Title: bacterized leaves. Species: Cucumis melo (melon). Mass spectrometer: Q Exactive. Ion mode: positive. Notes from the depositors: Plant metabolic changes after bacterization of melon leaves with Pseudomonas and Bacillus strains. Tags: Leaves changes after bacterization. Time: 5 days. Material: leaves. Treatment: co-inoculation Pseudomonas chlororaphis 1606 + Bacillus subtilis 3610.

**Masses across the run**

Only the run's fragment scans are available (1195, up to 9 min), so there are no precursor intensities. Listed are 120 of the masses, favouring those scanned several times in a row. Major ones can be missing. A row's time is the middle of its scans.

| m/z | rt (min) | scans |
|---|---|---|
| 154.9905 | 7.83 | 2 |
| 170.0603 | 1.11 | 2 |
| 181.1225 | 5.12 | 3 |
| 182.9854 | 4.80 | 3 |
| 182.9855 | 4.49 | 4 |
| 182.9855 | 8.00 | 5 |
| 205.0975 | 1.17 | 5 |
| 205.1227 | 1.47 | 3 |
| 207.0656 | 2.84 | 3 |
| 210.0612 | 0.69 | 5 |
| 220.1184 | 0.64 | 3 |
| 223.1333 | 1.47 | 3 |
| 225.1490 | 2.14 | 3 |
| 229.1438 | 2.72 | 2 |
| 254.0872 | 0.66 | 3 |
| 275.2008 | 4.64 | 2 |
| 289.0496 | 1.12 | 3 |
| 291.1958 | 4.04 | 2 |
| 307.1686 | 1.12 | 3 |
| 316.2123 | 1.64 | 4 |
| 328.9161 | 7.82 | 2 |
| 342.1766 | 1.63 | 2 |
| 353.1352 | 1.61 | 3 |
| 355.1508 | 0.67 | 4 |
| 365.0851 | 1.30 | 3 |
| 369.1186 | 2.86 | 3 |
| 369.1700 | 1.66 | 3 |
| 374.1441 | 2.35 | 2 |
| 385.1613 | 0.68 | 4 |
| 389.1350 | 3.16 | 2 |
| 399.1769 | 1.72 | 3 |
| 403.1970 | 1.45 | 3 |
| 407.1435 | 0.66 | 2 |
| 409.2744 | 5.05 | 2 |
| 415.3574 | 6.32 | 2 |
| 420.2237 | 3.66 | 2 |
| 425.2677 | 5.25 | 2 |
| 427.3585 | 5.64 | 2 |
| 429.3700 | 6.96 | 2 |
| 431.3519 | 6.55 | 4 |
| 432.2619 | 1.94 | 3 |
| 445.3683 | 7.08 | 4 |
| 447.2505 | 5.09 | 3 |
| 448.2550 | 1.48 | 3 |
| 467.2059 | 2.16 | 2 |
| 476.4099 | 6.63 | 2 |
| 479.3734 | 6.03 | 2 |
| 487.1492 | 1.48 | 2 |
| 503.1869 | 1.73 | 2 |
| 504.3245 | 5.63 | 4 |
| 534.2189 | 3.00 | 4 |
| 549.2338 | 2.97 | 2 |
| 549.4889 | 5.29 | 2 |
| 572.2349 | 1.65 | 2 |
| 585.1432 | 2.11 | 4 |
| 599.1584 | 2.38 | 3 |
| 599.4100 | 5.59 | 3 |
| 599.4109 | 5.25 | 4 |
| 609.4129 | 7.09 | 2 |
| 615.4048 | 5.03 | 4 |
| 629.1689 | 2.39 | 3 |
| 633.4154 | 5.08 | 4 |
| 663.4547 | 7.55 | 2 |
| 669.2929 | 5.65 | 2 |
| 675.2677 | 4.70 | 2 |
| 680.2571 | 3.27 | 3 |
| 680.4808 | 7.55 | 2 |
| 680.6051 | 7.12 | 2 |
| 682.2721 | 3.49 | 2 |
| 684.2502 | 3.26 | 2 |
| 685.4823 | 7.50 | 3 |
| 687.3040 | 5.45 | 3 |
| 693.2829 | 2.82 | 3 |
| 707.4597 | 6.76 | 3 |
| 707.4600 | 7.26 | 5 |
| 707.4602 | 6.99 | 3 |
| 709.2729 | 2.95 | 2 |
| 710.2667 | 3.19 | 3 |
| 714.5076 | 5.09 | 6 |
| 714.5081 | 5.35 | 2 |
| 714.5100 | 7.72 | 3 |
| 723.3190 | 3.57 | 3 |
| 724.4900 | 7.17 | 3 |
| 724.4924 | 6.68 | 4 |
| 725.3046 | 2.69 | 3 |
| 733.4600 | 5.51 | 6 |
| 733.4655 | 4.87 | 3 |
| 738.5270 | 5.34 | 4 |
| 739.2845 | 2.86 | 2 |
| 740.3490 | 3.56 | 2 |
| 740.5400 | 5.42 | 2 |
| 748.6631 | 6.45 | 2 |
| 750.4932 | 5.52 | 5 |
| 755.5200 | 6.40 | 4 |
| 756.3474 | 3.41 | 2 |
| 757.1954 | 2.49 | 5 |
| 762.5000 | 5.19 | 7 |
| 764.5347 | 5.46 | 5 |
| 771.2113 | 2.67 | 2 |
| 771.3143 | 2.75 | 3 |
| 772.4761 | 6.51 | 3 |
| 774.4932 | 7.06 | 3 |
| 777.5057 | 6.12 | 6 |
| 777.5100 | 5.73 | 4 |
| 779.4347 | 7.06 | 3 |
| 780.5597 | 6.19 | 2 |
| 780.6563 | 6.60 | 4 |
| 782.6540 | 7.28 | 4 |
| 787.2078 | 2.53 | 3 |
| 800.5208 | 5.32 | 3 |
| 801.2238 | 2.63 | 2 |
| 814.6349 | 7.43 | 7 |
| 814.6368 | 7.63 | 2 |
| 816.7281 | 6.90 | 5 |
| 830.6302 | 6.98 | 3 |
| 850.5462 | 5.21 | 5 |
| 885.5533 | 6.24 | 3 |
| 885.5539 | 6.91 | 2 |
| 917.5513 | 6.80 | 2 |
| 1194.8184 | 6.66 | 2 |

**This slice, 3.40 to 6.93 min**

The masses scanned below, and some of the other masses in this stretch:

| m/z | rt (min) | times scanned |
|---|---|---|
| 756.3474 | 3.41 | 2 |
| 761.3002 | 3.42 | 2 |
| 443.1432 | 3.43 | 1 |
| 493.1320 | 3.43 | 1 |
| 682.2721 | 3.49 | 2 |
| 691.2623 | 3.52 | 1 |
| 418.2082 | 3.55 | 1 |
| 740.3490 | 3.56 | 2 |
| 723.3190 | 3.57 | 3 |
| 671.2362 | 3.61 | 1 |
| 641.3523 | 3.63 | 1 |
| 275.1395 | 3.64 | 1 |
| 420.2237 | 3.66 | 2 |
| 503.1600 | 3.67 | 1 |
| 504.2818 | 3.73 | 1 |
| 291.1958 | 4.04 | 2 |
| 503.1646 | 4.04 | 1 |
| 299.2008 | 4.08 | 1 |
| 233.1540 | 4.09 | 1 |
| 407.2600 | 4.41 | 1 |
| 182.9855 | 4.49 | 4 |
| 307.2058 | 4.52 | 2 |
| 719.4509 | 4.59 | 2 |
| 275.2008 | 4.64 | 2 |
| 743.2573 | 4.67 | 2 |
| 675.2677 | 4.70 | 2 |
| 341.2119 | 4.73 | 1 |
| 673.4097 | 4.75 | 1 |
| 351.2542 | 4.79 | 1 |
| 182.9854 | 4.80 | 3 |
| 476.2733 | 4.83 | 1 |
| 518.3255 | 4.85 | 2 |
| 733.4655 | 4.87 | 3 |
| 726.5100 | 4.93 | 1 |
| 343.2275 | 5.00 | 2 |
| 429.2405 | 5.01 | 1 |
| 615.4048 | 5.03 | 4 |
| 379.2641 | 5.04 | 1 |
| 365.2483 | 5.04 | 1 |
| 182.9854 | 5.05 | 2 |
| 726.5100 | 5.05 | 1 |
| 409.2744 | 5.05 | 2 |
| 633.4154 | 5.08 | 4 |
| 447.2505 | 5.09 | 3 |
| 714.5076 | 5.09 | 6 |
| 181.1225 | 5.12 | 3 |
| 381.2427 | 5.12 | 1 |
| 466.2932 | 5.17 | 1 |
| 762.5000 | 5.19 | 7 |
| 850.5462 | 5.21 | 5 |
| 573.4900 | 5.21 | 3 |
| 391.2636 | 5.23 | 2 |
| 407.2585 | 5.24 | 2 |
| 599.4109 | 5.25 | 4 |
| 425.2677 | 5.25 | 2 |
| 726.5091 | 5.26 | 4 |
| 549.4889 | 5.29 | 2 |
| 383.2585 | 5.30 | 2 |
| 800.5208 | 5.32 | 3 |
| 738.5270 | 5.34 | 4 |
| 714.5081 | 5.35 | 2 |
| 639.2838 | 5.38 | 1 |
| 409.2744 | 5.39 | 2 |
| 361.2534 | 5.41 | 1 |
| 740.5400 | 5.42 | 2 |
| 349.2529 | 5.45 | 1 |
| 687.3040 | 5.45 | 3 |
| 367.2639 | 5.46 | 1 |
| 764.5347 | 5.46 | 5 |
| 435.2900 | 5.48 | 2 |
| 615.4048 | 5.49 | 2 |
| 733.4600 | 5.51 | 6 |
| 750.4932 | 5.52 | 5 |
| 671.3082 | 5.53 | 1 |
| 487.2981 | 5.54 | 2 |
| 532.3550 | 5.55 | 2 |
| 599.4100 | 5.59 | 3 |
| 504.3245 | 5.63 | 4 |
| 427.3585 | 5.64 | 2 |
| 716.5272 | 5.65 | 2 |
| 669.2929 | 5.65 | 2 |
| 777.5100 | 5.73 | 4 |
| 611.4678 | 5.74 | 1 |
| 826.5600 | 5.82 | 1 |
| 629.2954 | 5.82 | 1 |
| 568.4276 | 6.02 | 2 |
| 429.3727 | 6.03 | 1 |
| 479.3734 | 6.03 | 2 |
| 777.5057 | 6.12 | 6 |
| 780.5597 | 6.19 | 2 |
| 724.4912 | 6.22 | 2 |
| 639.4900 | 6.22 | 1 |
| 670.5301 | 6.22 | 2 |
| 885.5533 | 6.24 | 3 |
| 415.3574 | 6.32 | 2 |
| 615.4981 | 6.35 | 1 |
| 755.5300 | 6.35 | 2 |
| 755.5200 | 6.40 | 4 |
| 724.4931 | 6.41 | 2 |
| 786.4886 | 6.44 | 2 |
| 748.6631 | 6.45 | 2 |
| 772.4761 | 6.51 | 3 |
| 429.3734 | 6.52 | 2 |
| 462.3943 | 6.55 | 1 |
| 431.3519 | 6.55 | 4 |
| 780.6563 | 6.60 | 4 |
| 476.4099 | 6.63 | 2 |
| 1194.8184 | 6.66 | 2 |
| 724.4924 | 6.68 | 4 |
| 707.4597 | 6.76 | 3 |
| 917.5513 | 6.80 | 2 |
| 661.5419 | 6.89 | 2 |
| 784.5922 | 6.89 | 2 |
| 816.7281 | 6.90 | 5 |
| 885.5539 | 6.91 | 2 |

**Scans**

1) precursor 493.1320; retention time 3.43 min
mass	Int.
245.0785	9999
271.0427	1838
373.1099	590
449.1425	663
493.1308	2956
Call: Likely formula C21H26O12 ([M+Na]+, ion C21H26NaO12+). (p = 0.99).
Ranked candidates for C21H26O12 [M+Na]+:
- 0.14 CCCCOC(=O)c1ccccc1C(=O)OC1OC(COC(=O)CC(=O)O)C(O)C(O)C1O (in silico)
- 0.86 not listed
Assigned peaks:
- 493.1308 precursor
- 449.1425 C20H26NaO10+ (CO2 lost)
- 373.1099 C14H22NaO10+
- 271.0427 C9H12NaO8+
- 245.0785 C12H14NaO4+

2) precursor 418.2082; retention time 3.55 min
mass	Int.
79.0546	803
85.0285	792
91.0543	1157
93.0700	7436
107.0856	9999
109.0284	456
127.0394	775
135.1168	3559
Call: Likely formula C19H28O9 ([M+NH4]+, ion C19H32NO9+). (p = 0.99).
Assigned peaks:
- 135.1168 C10H15+
- 127.0394 C6H7O3+
- 109.0284 C6H5O2+
- 107.0856 C8H11+
- 93.0700 C7H9+
- 91.0543 C7H7+
- 85.0285 C4H5O2+
- 79.0546 C6H7+

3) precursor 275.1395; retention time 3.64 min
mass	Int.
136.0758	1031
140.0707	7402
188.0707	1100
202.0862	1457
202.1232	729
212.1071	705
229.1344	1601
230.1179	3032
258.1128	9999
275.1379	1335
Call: Ion formula C15H19N2O3+; adduct and structure open. (p = 0.98).
Assigned peaks:
- 275.1379 precursor
- 258.1128 C15H16NO3+ (NH3 lost)
- 230.1179 C14H16NO2+ (CH3NO lost)
- 229.1344 C14H17N2O+ (CH2O2 lost)
- 212.1071 C14H14NO+ (CH5NO2 lost)
- 202.1232 C13H16NO+ (C2H3NO2 lost)
- 202.0862 C12H12NO2+ (C3H7NO lost)
- 188.0707 C11H10NO2+ (C4H9NO lost)
- 140.0707 C7H10NO2+
- 136.0758 C8H10NO+

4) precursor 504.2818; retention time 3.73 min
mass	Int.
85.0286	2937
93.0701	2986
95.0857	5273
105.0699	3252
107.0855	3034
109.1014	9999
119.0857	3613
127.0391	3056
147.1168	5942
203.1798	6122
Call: Likely formula C24H38O10 ([M+NH4]+, ion C24H42NO10+). (p = 0.99). Class: Prenol lipids.
Assigned peaks:
- 203.1798 C15H23+
- 147.1168 C11H15+
- 127.0391 C6H7O3+
- 119.0857 C9H11+
- 109.1014 C8H13+
- 107.0855 C8H11+
- 105.0699 C8H9+
- 95.0857 C7H11+
- 93.0701 C7H9+
- 85.0286 C4H5O2+

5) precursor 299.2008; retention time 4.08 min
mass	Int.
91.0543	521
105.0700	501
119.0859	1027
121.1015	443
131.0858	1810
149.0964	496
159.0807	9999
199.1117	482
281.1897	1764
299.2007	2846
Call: Ion formula C20H27O2+; adduct and structure open. (p = 1.00).
Assigned peaks:
- 299.2007 precursor
- 281.1897 C20H25O+ (H2O lost)
- 199.1117 C14H15O+
- 159.0807 C11H11O+
- 149.0964 C10H13O+
- 131.0858 C10H11+
- 121.1015 C9H13+
- 119.0859 C9H11+
- 105.0700 C8H9+
- 91.0543 C7H7+

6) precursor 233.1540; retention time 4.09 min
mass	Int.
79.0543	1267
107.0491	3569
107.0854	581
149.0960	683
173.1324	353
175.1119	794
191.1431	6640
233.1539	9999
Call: Ion formula C15H21O2+; adduct and structure open. (p = 1.00).
Assigned peaks:
- 233.1539 precursor
- 191.1431 C13H19O+ (C2H2O lost)
- 175.1119 C12H15O+ (C3H6O lost)
- 173.1324 C13H17+ (C2H4O2 lost)
- 149.0960 C10H13O+ (C5H8O lost)
- 107.0854 C8H11+
- 107.0491 C7H7O+
- 79.0543 C6H7+

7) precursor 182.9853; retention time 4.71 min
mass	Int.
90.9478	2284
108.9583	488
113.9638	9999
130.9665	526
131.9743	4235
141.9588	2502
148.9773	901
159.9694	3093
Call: Likely inorganic or metal-containing ion. (p = 0.80)

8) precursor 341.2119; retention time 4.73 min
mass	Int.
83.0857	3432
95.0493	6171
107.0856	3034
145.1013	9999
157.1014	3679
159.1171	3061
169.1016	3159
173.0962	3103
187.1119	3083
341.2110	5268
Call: Ion formula C22H29O3+; adduct and structure open. (p = 0.99).
Assigned peaks:
- 341.2110 precursor
- 187.1119 C13H15O+
- 173.0962 C12H13O+
- 169.1016 C13H13+
- 159.1171 C12H15+
- 157.1014 C12H13+
- 145.1013 C11H13+
- 107.0856 C8H11+
- 95.0493 C6H7O+
- 83.0857 C6H11+

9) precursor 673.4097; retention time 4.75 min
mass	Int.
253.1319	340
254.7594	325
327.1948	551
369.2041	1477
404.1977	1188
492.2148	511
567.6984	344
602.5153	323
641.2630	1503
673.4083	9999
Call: Tentative composition C37H57N2O9+. This scan alone may not settle the call.

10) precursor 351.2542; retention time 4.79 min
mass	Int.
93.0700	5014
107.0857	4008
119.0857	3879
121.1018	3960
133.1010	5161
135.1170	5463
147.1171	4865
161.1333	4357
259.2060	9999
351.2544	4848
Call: Ion formula C21H35O4+; adduct and structure open. (p = 1.00).
Assigned peaks:
- 351.2544 precursor
- 259.2060 C18H27O+ (C3H8O3 lost)
- 161.1333 C12H17+
- 147.1171 C11H15+
- 135.1170 C10H15+
- 133.1010 C10H13+
- 121.1018 C9H13+
- 119.0857 C9H11+
- 107.0857 C8H11+
- 93.0700 C7H9+

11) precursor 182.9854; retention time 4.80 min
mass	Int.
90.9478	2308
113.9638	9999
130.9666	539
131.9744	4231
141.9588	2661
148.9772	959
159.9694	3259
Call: Reads as iron adduct ion (FeC5H7N2O2+). (p = 0.91)

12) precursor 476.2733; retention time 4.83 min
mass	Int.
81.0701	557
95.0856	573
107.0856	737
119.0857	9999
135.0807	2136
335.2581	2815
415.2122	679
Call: Fragments with one fitting formula: 135.0807 C9H11O+, 119.0857 C9H11+, 107.0856 C8H11+, 95.0856 C7H11+, 81.0701 C6H9+. Tentative formulas, best first: C23H39N3NaO6+ 0.08.

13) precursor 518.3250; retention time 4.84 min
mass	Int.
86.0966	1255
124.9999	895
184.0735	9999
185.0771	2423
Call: Likely the lipid LPC 18:3 (C26H48NO7P, [M+H]+). (p = 0.85).
Assigned peaks:
- 184.0735 C5H15NO4P+
- 124.9999 C2H6O4P+
- 86.0966 C5H12N+

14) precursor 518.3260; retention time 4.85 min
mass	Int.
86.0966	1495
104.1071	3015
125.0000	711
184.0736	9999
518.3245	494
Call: Level 3: LPC 18:3 | C26H48NO7P | [M+H]+. The chain is known only by its carbons and double bonds.
Assigned peaks:
- 518.3245 precursor
- 184.0736 C5H15NO4P+
- 125.0000 C2H6O4P+
- 104.1071 C5H14NO+
- 86.0966 C5H12N+

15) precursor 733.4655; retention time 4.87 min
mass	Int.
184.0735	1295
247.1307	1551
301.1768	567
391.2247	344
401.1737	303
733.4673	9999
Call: Tentative formulas, best first: C43H66NaO8+ 0.23.

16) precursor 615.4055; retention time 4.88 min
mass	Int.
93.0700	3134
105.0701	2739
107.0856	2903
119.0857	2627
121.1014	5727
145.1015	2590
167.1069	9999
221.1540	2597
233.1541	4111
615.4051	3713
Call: Tentative composition C40H55O5+. (p = 0.68).
Assigned peaks:
- 615.4051 precursor
- 233.1541 C15H21O2+
- 221.1540 C14H21O2+
- 167.1069 C10H15O2+
- 145.1015 C11H13+
- 121.1014 C9H13+
- 119.0857 C9H11+
- 107.0856 C8H11+
- 105.0701 C8H9+
- 93.0700 C7H9+

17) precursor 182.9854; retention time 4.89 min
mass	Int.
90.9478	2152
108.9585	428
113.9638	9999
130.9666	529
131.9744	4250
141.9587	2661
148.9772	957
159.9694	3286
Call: Reads as iron adduct ion (FeC5H7N2O2+). (p = 0.91)

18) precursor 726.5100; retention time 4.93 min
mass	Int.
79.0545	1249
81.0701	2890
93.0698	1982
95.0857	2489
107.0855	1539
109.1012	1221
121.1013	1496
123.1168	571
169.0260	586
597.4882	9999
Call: Tentatively CCC=CCC=CCC=CCCCCCCCC(=O)OC(COC(=O)CCCCCCCC=CCC=CCCCCC)COP(=O)(O)OC or a related isomer (C40H69O8P, [M+NH4]+). (p = 0.65).
Assigned peaks:
- 169.0260 C4H10O5P+
- 123.1168 C9H15+
- 121.1013 C9H13+
- 109.1012 C8H13+
- 107.0855 C8H11+
- 95.0857 C7H11+
- 93.0698 C7H9+
- 81.0701 C6H9+
- 79.0545 C6H7+

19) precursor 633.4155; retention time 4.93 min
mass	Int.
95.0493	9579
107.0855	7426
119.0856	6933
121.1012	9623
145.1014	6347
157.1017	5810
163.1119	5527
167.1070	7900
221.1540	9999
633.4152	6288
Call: Tentative composition C40H57O6+. (p = 0.64).
Assigned peaks:
- 633.4152 precursor
- 221.1540 C14H21O2+
- 167.1070 C10H15O2+
- 163.1119 C11H15O+
- 157.1017 C12H13+
- 145.1014 C11H13+
- 121.1012 C9H13+
- 119.0856 C9H11+
- 107.0855 C8H11+
- 95.0493 C6H7O+

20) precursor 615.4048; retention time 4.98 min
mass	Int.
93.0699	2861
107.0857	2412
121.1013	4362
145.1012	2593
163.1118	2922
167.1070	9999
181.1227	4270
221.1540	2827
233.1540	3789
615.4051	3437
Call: Tentative composition C40H55O5+. (p = 0.68).
Assigned peaks:
- 615.4051 precursor
- 233.1540 C15H21O2+
- 221.1540 C14H21O2+
- 181.1227 C11H17O2+
- 167.1070 C10H15O2+
- 163.1118 C11H15O+
- 145.1012 C11H13+
- 121.1013 C9H13+
- 107.0857 C8H11+
- 93.0699 C7H9+

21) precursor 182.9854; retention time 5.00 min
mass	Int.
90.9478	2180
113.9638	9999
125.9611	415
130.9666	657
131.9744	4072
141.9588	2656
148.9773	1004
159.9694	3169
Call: Likely inorganic or metal-containing ion. (p = 0.80)

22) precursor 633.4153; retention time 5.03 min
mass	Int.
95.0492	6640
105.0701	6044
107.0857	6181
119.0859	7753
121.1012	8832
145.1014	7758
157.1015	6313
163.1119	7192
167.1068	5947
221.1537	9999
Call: Tentative composition C40H57O6+. (p = 0.64).
Assigned peaks:
- 221.1537 C14H21O2+
- 167.1068 C10H15O2+
- 163.1119 C11H15O+
- 157.1015 C12H13+
- 145.1014 C11H13+
- 121.1012 C9H13+
- 119.0859 C9H11+
- 107.0857 C8H11+
- 105.0701 C8H9+
- 95.0492 C6H7O+

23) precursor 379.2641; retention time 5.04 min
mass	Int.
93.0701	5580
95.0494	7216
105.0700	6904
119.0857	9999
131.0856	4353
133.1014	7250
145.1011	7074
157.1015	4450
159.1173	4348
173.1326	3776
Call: Ion formula C26H35O2+; adduct and structure open. (p = 0.93).
Assigned peaks:
- 173.1326 C13H17+
- 159.1173 C12H15+
- 157.1015 C12H13+
- 145.1011 C11H13+
- 133.1014 C10H13+
- 131.0856 C10H11+
- 119.0857 C9H11+
- 105.0700 C8H9+
- 95.0494 C6H7O+
- 93.0701 C7H9+

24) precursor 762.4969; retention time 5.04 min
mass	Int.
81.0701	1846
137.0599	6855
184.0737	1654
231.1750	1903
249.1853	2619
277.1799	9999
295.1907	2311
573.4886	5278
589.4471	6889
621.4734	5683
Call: Fragments with one fitting formula: 81.0701 C6H9+.

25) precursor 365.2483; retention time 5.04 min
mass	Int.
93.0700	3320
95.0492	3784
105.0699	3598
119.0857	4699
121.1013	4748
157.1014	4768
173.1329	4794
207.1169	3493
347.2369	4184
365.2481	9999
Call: Ion formula C25H33O2+; adduct and structure open. (p = 1.00).
Assigned peaks:
- 365.2481 precursor
- 347.2369 C25H31O+ (H2O lost)
- 207.1169 C16H15+
- 173.1329 C13H17+
- 157.1014 C12H13+
- 121.1013 C9H13+
- 119.0857 C9H11+
- 105.0699 C8H9+
- 95.0492 C6H7O+
- 93.0700 C7H9+

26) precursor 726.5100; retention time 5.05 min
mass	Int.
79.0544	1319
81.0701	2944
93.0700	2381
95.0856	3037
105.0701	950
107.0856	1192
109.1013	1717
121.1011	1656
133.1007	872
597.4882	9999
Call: Tentatively CCC=CCC=CCC=CCCCCCCCC(=O)OC(COC(=O)CCCCCCCC=CCC=CCCCCC)COP(=O)(O)OC or a related isomer (C40H69O8P, [M+NH4]+). (p = 0.66). Class: Glycerophospholipids.
Assigned peaks:
- 133.1007 C10H13+
- 121.1011 C9H13+
- 109.1013 C8H13+
- 107.0856 C8H11+
- 105.0701 C8H9+
- 95.0856 C7H11+
- 93.0700 C7H9+
- 81.0701 C6H9+
- 79.0544 C6H7+

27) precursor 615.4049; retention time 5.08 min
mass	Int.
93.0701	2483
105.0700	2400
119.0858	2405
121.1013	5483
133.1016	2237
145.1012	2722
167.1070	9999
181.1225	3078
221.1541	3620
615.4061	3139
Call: Tentative composition C40H55O5+. (p = 0.68).
Assigned peaks:
- 615.4061 precursor
- 221.1541 C14H21O2+
- 181.1225 C11H17O2+
- 167.1070 C10H15O2+
- 145.1012 C11H13+
- 133.1016 C10H13+
- 121.1013 C9H13+
- 119.0858 C9H11+
- 105.0700 C8H9+
- 93.0701 C7H9+

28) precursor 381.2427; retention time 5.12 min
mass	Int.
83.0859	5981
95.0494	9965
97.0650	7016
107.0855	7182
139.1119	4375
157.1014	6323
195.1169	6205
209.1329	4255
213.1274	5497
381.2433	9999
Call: Ion formula C25H33O3+; adduct and structure open. (p = 0.98).
Assigned peaks:
- 381.2433 precursor
- 213.1274 C15H17O+
- 209.1329 C16H17+
- 195.1169 C15H15+
- 157.1014 C12H13+
- 139.1119 C9H15O+
- 107.0855 C8H11+
- 97.0650 C6H9O+
- 95.0494 C6H7O+
- 83.0859 C6H11+

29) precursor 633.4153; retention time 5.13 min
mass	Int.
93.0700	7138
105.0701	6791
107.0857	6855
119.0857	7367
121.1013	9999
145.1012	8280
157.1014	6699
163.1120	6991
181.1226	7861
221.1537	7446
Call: Tentative composition C40H57O6+. (p = 0.64).
Assigned peaks:
- 221.1537 C14H21O2+
- 181.1226 C11H17O2+
- 163.1120 C11H15O+
- 157.1014 C12H13+
- 145.1012 C11H13+
- 121.1013 C9H13+
- 119.0857 C9H11+
- 107.0857 C8H11+
- 105.0701 C8H9+
- 93.0700 C7H9+

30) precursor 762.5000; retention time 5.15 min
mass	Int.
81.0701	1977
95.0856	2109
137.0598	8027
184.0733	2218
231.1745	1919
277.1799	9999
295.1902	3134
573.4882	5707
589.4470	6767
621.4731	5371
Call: Fragments with one fitting formula: 95.0856 C7H11+, 81.0701 C6H9+.

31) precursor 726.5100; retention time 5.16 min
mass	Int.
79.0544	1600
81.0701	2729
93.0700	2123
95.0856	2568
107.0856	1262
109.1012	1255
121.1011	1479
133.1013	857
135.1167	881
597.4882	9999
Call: Tentatively CCC=CCC=CCC=CCCCCCCCC(=O)OC(COC(=O)CCCCCCCC=CCC=CCCCCC)COP(=O)(O)OC or a related isomer (C40H69O8P, [M+NH4]+). (p = 0.66). Class: Glycerophospholipids.
Assigned peaks:
- 135.1167 C10H15+
- 133.1013 C10H13+
- 121.1011 C9H13+
- 109.1012 C8H13+
- 107.0856 C8H11+
- 95.0856 C7H11+
- 93.0700 C7H9+
- 81.0701 C6H9+
- 79.0544 C6H7+

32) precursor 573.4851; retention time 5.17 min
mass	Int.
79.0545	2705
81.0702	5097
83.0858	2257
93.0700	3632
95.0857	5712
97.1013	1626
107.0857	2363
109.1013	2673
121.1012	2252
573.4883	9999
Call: Ion formula C35H66NaO4+; adduct and structure open. This ion alone may not settle the call. (p = 0.91).
Assigned peaks:
- 573.4883 precursor
- 121.1012 C9H13+
- 109.1013 C8H13+
- 107.0857 C8H11+
- 97.1013 C7H13+
- 95.0857 C7H11+
- 93.0700 C7H9+
- 83.0858 C6H11+
- 81.0702 C6H9+
- 79.0545 C6H7+

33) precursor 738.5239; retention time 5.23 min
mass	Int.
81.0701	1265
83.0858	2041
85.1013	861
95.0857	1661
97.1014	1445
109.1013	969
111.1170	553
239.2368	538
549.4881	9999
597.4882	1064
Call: Fragments with one fitting formula: 111.1170 C8H15+, 109.1013 C8H13+, 97.1014 C7H13+, 95.0857 C7H11+, 85.1013 C6H13+, 83.0858 C6H11+, 81.0701 C6H9+.

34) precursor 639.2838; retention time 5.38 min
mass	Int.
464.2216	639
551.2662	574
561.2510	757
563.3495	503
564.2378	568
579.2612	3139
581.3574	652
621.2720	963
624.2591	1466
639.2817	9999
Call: Likely formula C36H38N4O7 ([M+H]+, ion C36H39N4O7+). (p = 0.92). Class: Tetrapyrroles and derivatives.
Assigned peaks:
- 639.2817 precursor
- 624.2591 C35H36N4O7+•
- 621.2720 C36H37N4O6+ (H2O lost)
- 579.2612 C34H35N4O5+ (C2H4O2 lost)
- 564.2378 C35H34NO6+ (CH5N3O lost)
- 561.2510 C34H33N4O4+ (C2H6O3 lost)
- 551.2662 C33H35N4O4+ (C3H4O3 lost)
- 464.2216 C31H30NO3+

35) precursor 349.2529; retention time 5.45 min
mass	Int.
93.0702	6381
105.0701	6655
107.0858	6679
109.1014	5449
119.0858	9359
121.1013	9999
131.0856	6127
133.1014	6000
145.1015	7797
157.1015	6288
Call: Ion formula C25H33O+; adduct and structure open. (p = 0.91).
Ranked candidates:
- 0.09 CC(C=O)=CC=CC=C(C)C=CC=C(C)C=CC1C(C)=CC(O)CC1(C)C as [M+H-H2O]+
- 0.04 CC(C=O)=CC=CC=C(C)C=CC=C(C)C=CC1C(C)=CC=CC1(C)C as [M+H]+ (in silico)
- 0.03 CC(C)=CC=CC(C)=CC=CC(C)=CC=CC=C(C)C=CC=C(C)C=O as [M+H]+ (in silico)
- 0.84 not listed
Assigned peaks:
- 157.1015 C12H13+
- 145.1015 C11H13+
- 133.1014 C10H13+
- 131.0856 C10H11+
- 121.1013 C9H13+
- 119.0858 C9H11+
- 109.1014 C8H13+
- 107.0858 C8H11+
- 105.0701 C8H9+
- 93.0702 C7H9+

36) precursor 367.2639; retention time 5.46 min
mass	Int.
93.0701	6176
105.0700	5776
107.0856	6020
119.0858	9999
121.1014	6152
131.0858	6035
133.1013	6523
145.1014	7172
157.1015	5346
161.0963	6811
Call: Ion formula C25H35O2+; adduct and structure open. (p = 0.99). Class: Prenol lipids.
Ranked candidates:
- 0.19 CC(C=O)=CC=CC=C(C)C=CC=C(C)C=CC1C(C)=CC(O)CC1(C)C as [M+H]+
- 0.08 CC(C=O)=CC=CC=C(C)C=CC=C(C)C=CC1(O)C(C)(C)CCCC1(C)O as [M+H-H2O]+
- 0.73 not listed
Assigned peaks:
- 161.0963 C11H13O+
- 157.1015 C12H13+
- 145.1014 C11H13+
- 133.1013 C10H13+
- 131.0858 C10H11+
- 121.1014 C9H13+
- 119.0858 C9H11+
- 107.0856 C8H11+
- 105.0700 C8H9+
- 93.0701 C7H9+

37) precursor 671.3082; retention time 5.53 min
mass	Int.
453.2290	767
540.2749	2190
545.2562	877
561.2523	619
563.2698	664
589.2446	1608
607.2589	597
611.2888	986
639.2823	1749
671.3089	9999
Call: Likely formula C37H42N4O8 ([M+H]+, ion C37H43N4O8+). (p = 0.96).
Ranked candidates for C37H42N4O8 [M+H]+:
- 0.10 CCC1c2cc3[nH]c(c(C(=O)C(=O)OC)c4nc(cc5[nH]c(cc(n2)C1C)c(C(C)=O)c5C)C(C)C4CCC(=O)OC)c(C(=O)OC)c3C
- 0.90 not listed
Assigned peaks:
- 671.3089 precursor
- 639.2823 C36H39N4O7+ (CH4O lost)
- 611.2888 C35H39N4O6+ (C2H4O2 lost)
- 589.2446 C35H33N4O5+
- 540.2749 C34H38NO5+

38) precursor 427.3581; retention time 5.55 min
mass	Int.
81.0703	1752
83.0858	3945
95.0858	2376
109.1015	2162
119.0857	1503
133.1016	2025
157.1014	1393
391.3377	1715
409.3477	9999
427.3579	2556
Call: Ion formula C29H47O2+; adduct and structure open. (p = 0.99).
Assigned peaks:
- 427.3579 precursor
- 409.3477 C29H45O+ (H2O lost)
- 391.3377 C29H43+ (2 H2O lost)
- 157.1014 C12H13+
- 133.1016 C10H13+
- 119.0857 C9H11+
- 109.1015 C8H13+
- 95.0858 C7H11+
- 83.0858 C6H11+
- 81.0703 C6H9+

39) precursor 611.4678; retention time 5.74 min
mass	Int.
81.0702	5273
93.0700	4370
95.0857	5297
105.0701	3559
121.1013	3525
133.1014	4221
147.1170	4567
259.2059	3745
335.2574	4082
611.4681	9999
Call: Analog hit: DG 36:6 | [M+H]+ | delta -2.0157 | -H2. Likely C39H62O5, observed as [M+H]+. Reads as two fewer hydrogens (one more ring or double bond). The scaffold is a hypothesis.
Assigned peaks:
- 611.4681 precursor
- 335.2574 C21H35O3+
- 259.2059 C18H27O+
- 147.1170 C11H15+
- 133.1014 C10H13+
- 121.1013 C9H13+
- 105.0701 C8H9+
- 95.0857 C7H11+
- 93.0700 C7H9+
- 81.0702 C6H9+

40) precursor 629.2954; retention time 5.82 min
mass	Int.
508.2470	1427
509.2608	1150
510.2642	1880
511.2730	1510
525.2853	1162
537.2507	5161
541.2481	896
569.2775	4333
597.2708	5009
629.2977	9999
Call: Likely formula C35H40N4O7 ([M+H]+, ion C35H41N4O7+). (p = 0.79). Class: Tetrapyrroles and derivatives.
Ranked candidates for C35H40N4O7 [M+H]+:
- 0.12 CCc1c(C)c2[nH]c1=Cc1[nH]c(c(C(=O)OC)c1C)C(C(=O)C(=O)OC)=C1NC(=Cc3[nH]c(c(C)c3C)C=2)C(C)C1CCC(=O)O (in silico)
- 0.10 COC(=O)CCC1c2nc(cc3[nH]c(cc4nc(cc5[nH]c(c2C(=O)C(=O)OC)c(C(=O)OC)c5C)C(C)C4C)c(C)c3C)C1C
- 0.05 CCC1c2cc3[nH]c(c(CC(=O)OC)c4nc(cc5[nH]c(cc(n2)C1C)c(C(C)=O)c5C)C(C)C4CCC(=O)O)c(C(=O)O)c3C
- 0.03 CCC1c2cc3[nH]c4c(c5nc(cc6[nH]c(cc(n2)C1C)c(=C(C)O)c6C)C(C)C5CCC(=O)O)C(O)(C(=O)OC)C(O)=c4c3C
- 0.70 not listed
Assigned peaks:
- 629.2977 precursor
- 597.2708 C34H37N4O6+ (CH4O lost)
- 569.2775 C33H37N4O5+ (C2H4O2 lost)
- 541.2481 C33H35NO6+•
- 537.2507 C32H33N4O4+ (C3H8O3 lost)
- 510.2642 C33H36NO4+

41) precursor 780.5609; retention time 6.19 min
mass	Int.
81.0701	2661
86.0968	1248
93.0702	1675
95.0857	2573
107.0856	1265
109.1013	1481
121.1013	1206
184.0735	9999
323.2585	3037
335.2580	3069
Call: Precursor ion composition C44H78NO10+; no structure assigned.
Assigned peaks:
- 335.2580 C21H35O3+
- 323.2585 C20H35O3+
- 121.1013 C9H13+
- 109.1013 C8H13+
- 107.0856 C8H11+
- 95.0857 C7H11+
- 93.0702 C7H9+
- 86.0968 C5H12N+
- 81.0701 C6H9+

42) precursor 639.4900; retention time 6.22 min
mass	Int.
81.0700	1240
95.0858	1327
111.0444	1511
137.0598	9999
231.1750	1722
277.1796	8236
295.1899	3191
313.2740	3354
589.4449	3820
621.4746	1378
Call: Fragments with one fitting formula: 111.0444 C6H7O2+, 95.0858 C7H11+, 81.0700 C6H9+.

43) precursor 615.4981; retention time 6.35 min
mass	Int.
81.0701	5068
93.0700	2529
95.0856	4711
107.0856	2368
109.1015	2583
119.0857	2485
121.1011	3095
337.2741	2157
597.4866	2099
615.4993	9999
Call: Ion formula C39H67O5+; adduct and structure open. (p = 0.99).
Assigned peaks:
- 615.4993 precursor
- 597.4866 C39H65O4+ (H2O lost)
- 337.2741 C21H37O3+
- 121.1011 C9H13+
- 119.0857 C9H11+
- 109.1015 C8H13+
- 107.0856 C8H11+
- 95.0856 C7H11+
- 93.0700 C7H9+
- 81.0701 C6H9+

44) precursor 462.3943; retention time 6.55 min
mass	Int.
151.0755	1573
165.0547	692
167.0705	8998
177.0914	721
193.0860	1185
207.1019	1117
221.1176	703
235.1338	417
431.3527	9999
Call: Best formula C29H51NO3 as [M+H]+; not identified further.
Assigned peaks:
- 431.3527 C28H47O3+ (CH5N lost)
- 235.1338 C14H19O3+
- 221.1176 C13H17O3+
- 207.1019 C12H15O3+
- 193.0860 C11H13O3+
- 177.0914 C11H13O2+
- 167.0705 C9H11O3+
- 165.0547 C9H9O3+
- 151.0755 C9H11O2+

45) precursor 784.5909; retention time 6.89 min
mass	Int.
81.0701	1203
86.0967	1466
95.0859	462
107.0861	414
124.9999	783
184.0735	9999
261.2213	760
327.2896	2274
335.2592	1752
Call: Precursor ion composition C44H82NO10+; no structure assigned.
Assigned peaks:
- 335.2592 C21H35O3+
- 327.2896 C20H39O3+
- 261.2213 C18H29O+
- 107.0861 C8H11+
- 95.0859 C7H11+
- 86.0967 C5H12N+
- 81.0701 C6H9+

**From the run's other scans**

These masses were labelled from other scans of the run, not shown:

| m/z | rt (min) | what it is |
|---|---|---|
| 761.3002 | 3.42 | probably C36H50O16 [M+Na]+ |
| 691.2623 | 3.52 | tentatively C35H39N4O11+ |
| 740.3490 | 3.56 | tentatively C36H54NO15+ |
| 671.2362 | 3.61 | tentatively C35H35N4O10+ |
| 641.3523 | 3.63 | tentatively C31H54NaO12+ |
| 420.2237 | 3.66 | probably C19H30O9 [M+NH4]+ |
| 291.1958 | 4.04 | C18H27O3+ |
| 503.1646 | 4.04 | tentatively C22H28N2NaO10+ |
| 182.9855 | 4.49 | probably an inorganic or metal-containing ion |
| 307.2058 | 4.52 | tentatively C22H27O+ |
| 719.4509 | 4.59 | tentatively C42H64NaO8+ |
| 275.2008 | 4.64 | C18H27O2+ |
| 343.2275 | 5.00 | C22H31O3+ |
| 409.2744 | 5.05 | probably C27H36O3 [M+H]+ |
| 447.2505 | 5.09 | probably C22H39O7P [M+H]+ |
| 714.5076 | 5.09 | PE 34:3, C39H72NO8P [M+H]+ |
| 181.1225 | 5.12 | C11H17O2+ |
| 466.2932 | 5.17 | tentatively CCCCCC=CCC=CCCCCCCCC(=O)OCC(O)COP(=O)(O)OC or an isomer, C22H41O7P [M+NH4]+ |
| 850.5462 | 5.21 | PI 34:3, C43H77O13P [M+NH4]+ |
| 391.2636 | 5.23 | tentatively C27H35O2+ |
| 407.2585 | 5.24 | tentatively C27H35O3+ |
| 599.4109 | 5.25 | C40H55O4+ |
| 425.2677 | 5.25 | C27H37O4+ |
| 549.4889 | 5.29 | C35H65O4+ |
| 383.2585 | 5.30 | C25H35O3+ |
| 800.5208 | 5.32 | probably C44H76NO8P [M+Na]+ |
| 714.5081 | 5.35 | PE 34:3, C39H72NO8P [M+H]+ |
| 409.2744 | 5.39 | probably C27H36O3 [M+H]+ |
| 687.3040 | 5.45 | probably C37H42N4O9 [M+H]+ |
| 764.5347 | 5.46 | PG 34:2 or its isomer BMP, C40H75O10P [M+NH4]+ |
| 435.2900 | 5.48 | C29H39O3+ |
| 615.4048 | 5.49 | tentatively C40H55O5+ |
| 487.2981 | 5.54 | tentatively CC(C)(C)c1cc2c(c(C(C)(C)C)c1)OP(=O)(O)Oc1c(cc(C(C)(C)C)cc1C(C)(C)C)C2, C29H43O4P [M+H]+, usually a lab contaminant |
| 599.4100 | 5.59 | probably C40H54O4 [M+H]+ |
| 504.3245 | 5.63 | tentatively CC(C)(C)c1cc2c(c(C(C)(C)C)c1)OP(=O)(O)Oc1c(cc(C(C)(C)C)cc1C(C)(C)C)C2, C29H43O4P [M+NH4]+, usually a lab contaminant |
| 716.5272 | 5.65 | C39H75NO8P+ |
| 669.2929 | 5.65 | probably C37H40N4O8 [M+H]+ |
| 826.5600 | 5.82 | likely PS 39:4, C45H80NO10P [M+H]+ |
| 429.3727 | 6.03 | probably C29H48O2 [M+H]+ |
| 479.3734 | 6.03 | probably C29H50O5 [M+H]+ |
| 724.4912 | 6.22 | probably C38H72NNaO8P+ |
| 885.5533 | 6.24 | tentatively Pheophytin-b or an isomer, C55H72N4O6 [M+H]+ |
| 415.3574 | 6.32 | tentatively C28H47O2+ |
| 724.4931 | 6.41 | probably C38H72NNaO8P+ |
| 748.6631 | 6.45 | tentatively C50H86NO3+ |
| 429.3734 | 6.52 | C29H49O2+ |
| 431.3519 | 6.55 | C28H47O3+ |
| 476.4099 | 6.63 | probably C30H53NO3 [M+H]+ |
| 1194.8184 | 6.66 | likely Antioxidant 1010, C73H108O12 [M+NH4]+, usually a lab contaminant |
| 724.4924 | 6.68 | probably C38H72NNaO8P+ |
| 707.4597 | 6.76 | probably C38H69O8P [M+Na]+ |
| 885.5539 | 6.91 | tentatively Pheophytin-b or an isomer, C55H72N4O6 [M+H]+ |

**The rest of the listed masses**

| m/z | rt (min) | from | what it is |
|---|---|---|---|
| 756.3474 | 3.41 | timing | probably [M+NH4]+ of the molecule that gives 761.3002 (C36H50O16) |
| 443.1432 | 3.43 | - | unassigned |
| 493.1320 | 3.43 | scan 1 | probably C21H26O12 [M+Na]+ |
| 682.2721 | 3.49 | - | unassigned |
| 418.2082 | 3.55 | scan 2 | probably C19H28O9 [M+NH4]+ |
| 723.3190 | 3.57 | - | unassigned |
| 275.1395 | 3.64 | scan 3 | C15H19N2O3+ |
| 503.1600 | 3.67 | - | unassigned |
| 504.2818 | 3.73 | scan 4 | probably C24H38O10 [M+NH4]+ |
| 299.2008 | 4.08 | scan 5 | C20H27O2+ |
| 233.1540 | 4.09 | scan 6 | C15H21O2+ |
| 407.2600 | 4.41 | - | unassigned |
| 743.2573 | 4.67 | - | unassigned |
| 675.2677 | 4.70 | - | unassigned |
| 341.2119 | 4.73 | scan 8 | C22H29O3+ |
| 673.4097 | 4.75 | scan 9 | tentatively C37H57N2O9+ |
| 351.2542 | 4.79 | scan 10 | C21H35O4+ |
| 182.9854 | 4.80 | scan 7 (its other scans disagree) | probably an inorganic or metal-containing ion |
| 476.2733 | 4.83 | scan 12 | unassigned |
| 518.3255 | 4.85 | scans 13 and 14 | likely LPC 18:3, C26H48NO7P [M+H]+ |
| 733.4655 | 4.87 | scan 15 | unassigned |
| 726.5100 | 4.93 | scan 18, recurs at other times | tentatively CCC=CCC=CCC=CCCCCCCCC(=O)OC(COC(=O)CCCCCCCC=CCC=CCCCCC)COP(=O)(O)OC or an isomer, C40H69O8P [M+NH4]+ (perhaps background, or a peak's tail) |
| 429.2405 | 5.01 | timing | probably [M+H-H2O]+ of the molecule that gives 447.2505 (C22H39O7P) |
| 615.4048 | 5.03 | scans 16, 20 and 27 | tentatively C40H55O5+ |
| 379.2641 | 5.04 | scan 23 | C26H35O2+ |
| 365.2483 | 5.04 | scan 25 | C25H33O2+ |
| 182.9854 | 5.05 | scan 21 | probably an inorganic or metal-containing ion |
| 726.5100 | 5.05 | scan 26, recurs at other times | tentatively CCC=CCC=CCC=CCCCCCCCC(=O)OC(COC(=O)CCCCCCCC=CCC=CCCCCC)COP(=O)(O)OC or an isomer, C40H69O8P [M+NH4]+ (perhaps background, or a peak's tail) |
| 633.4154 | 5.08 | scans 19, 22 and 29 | tentatively C40H57O6+ |
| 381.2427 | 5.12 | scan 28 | C25H33O3+ |
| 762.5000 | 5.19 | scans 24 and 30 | unassigned |
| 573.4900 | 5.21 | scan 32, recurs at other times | probably C35H66NaO4+ (perhaps background, or a peak's tail) |
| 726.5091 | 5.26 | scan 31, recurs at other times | tentatively CCC=CCC=CCC=CCCCCCCCC(=O)OC(COC(=O)CCCCCCCC=CCC=CCCCCC)COP(=O)(O)OC or an isomer, C40H69O8P [M+NH4]+ (perhaps background, or a peak's tail) |
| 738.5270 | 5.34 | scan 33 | unassigned |
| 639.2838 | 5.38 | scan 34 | probably C36H38N4O7 [M+H]+ |
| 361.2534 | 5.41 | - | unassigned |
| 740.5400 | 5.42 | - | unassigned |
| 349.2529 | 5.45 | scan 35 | C25H33O+ |
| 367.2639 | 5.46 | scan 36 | C25H35O2+ |
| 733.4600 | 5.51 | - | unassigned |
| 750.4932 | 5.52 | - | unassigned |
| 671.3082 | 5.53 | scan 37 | probably C37H42N4O8 [M+H]+ |
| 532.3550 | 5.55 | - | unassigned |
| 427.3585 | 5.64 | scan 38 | C29H47O2+ |
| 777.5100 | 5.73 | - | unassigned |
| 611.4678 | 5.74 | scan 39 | probably C39H62O5 [M+H]+ |
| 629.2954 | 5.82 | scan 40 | probably C35H40N4O7 [M+H]+ |
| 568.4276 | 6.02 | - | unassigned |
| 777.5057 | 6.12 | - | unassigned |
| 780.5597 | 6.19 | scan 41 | C44H78NO10+ |
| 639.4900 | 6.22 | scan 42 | unassigned |
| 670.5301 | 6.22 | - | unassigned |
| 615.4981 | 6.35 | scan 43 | C39H67O5+ |
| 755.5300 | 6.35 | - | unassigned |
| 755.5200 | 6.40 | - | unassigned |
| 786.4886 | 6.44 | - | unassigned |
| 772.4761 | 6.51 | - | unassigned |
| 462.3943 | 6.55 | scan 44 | probably C29H51NO3 [M+H]+ |
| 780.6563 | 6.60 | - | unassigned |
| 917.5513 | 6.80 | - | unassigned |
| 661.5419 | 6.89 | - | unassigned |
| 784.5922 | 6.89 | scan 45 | C44H82NO10+ |
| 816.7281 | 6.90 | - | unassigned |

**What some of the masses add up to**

- At 3.42 min, 2 masses probably come from one molecule, C36H50O16: 761.3002 [M+Na]+ and 756.3474 [M+NH4]+.
- At 5.09 min, 2 masses probably come from one molecule, C22H39O7P: 447.2505 [M+H]+ and 429.2405 [M+H-H2O]+.